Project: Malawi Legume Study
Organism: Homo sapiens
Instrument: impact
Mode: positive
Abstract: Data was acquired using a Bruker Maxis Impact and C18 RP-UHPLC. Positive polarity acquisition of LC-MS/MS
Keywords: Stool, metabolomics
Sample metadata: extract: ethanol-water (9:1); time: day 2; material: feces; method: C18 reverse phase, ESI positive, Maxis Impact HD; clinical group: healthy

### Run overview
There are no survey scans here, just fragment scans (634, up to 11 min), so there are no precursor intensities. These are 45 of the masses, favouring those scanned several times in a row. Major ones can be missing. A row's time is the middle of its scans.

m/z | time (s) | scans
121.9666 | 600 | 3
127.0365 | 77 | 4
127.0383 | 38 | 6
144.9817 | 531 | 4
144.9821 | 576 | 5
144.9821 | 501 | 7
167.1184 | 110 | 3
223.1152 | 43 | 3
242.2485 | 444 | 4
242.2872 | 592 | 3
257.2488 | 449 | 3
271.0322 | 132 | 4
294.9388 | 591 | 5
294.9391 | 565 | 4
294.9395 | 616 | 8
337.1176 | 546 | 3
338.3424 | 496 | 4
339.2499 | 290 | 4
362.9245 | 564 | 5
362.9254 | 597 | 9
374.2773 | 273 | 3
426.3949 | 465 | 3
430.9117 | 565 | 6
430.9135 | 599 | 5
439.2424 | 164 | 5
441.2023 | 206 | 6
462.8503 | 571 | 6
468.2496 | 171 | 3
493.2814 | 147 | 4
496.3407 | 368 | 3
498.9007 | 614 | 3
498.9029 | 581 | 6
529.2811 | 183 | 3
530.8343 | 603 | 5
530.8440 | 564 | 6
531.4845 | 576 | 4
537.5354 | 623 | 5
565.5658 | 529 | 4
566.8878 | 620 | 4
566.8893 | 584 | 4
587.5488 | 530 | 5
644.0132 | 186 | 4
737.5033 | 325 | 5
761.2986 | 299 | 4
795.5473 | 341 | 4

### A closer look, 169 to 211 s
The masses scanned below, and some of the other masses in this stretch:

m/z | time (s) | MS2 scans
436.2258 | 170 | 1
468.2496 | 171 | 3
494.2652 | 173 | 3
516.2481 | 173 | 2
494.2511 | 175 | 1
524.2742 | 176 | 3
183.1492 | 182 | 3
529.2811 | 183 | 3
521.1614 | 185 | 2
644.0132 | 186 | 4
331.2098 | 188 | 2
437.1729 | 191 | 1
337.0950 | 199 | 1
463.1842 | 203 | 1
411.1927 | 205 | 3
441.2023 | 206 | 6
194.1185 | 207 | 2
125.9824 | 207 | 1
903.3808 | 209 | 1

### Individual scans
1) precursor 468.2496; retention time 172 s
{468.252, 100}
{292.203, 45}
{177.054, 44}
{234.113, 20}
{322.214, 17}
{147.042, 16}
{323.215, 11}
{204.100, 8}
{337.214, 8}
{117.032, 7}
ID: [M+H]+ of C26H33N3O5; a weak lead is COc1cc(C=CC(=O)NCCCNCCCCNC(=O)C=Cc2ccc(O)cc2)ccc1O or something close to it.
Peak assignments: 468.252 C26H34N3O5+ (precursor) | 292.203 C16H26N3O2+ loss of C10H8O3 | 234.113 C13H16NO3+ | 204.100 C12H14NO2+ | 177.054 C10H9O3+
Ranked candidates for C26H33N3O5 [M+H]+: 0.24 COc1cc(C=CC(=O)NCCCNCCCCNC(=O)C=Cc2ccc(O)cc2)ccc1O | 0.18 COc1cc(C=CC(=O)NCCCCNCCCNC(=O)C=Cc2ccc(O)cc2)ccc1O | 0.08 COc1cc(C=CC(=O)NCCCN(CCCCN)C(=O)C=Cc2ccc(O)cc2)ccc1O | 0.07 COc1cc(C=CC(=O)N(CCCN)CCCCNC(=O)C=Cc2ccc(O)cc2)ccc1O | 0.06 COc1cc(C=CC(=O)N(CCCCN)CCCNC(=O)C=Cc2ccc(O)cc2)ccc1O | 0.37 other

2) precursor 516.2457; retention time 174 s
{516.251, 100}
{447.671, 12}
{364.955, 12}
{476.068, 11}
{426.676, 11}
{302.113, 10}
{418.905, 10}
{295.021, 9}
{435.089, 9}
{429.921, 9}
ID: Best ion formula, uncertain: C28H35N3NaO5+. This ion alone may not settle the call.

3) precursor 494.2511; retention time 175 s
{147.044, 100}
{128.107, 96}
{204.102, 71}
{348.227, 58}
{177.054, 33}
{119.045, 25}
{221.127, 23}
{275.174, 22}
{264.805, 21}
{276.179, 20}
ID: Best ion formula, uncertain: C29H36NO6+. A better scan would help confirm this.
Peak assignments: 276.179 C13H26NO5+ | 204.102 C12H14NO2+ | 177.054 C10H9O3+ | 147.044 C9H7O2+ | 128.107 C7H14NO+

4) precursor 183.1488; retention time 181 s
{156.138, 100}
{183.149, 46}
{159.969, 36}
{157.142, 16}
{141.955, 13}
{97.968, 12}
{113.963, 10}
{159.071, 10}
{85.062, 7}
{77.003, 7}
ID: Likely formula C10H18N2O ([M+H]+, ion C10H19N2O+). A better scan would help confirm this.
Peak assignments: 183.149 C10H19N2O+ (precursor) | 156.138 C9H18NO+ loss of HCN

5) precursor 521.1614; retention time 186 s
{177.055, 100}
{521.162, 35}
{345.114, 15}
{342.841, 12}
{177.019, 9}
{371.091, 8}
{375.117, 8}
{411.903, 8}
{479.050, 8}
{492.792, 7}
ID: Best ion formula, uncertain: C25H29O12+. A better scan would help confirm this.
Peak assignments: 521.162 C25H29O12+ (precursor) | 371.091 C23H15O5+ | 345.114 C22H17O4+ | 177.055 C10H9O3+ | 177.019 C9H5O4+

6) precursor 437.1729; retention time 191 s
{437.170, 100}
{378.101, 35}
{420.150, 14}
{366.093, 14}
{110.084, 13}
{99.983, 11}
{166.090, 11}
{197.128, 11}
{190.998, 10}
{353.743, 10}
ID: Best ion formula, uncertain: C24H25N2O6+. A better scan would help confirm this.

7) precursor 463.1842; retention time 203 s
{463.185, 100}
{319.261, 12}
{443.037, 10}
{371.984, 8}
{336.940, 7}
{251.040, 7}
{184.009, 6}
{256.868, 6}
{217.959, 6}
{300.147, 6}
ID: Best ion formula, uncertain: C24H28N2NaO6+. A better scan would help confirm this.

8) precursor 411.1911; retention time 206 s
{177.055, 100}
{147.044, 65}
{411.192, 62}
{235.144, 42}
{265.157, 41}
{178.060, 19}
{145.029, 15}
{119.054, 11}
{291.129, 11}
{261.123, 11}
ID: Likely formula C23H26N2O5 ([M+H]+, ion C23H27N2O5+). Class: Cinnamic acids and derivatives.
Peak assignments: 411.192 C23H27N2O5+ (precursor) | 265.157 C19H21O+ loss of C4H6N2O4 | 261.123 C14H17N2O3+ loss of C9H10O2 | 235.144 C13H19N2O2+ loss of C10H8O3 | 177.055 C10H9O3+ | 147.044 C9H7O2+ | 145.029 C9H5O2+
Ranked candidates for C23H26N2O5 [M+H]+: 0.39 COc1cc(C=CC(=O)NCCCCNC(=O)C=Cc2ccc(O)cc2)ccc1O | 0.05 Coumaroyl feruloylputrescine, COc1cc(C=CC(=O)N(CCCCN)C(=O)C=Cc2ccc(O)cc2)ccc1O | 0.56 other

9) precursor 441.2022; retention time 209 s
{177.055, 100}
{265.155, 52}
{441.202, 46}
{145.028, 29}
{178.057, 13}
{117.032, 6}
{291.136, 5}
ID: Neutral formula C24H28N2O6 ([M+H]+); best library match Diferuloyl putrescine, SMILES O(C)c1cc(C=CC(=O)NCCCCNC(=O)C=Cc2ccc(O)c(OC)c2)ccc1O. Regioisomers cannot be ruled out by MS2.
Peak assignments: 441.202 C24H29N2O6+ (precursor) | 291.136 C15H19N2O4+ from *C(=O)NCCCCNC(=O)C=Cc1ccc(O)c(OC)c1 | 265.155 C14H21N2O3+ from *NCCCCNC(=O)C=Cc1ccc(O)c(OC)c1 | 177.055 C10H9O3+ feruloyl acylium | 145.028 C9H5O2+

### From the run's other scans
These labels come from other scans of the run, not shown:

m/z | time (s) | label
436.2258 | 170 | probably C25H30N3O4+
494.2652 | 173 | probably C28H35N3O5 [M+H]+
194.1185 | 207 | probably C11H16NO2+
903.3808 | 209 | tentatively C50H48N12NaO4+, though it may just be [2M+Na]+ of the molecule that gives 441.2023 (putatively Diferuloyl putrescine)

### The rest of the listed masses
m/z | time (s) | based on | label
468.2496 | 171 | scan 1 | tentatively COc1cc(C=CC(=O)NCCCNCCCCNC(=O)C=Cc2ccc(O)cc2)ccc1O or an isomer, C26H33N3O5 [M+H]+
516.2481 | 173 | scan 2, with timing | probably [M+Na]+ of the molecule that gives 494.2652 (C28H35N3O5)
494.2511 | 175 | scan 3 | tentatively C29H36NO6+
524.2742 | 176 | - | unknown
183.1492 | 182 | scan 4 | probably C10H18N2O [M+H]+
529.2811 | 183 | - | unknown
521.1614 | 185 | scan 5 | tentatively C25H29O12+
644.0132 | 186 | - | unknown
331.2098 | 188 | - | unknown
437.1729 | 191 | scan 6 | tentatively C24H25N2O6+
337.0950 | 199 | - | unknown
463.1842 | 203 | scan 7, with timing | probably [M+Na]+ of the molecule that gives 441.2023 (putatively Diferuloyl putrescine)
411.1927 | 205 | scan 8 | probably C23H26N2O5 [M+H]+
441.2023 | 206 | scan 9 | putatively Diferuloyl putrescine, C24H28N2O6 [M+H]+
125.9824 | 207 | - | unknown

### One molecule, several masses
- At 173 s, 2 masses probably come from one molecule, C28H35N3O5: 494.2652 [M+H]+ and 516.2481 [M+Na]+.
- At 206 s, 2 masses probably come from one molecule, putatively Diferuloyl putrescine (C24H28N2O6): 441.2023 [M+H]+ and 463.1842 [M+Na]+.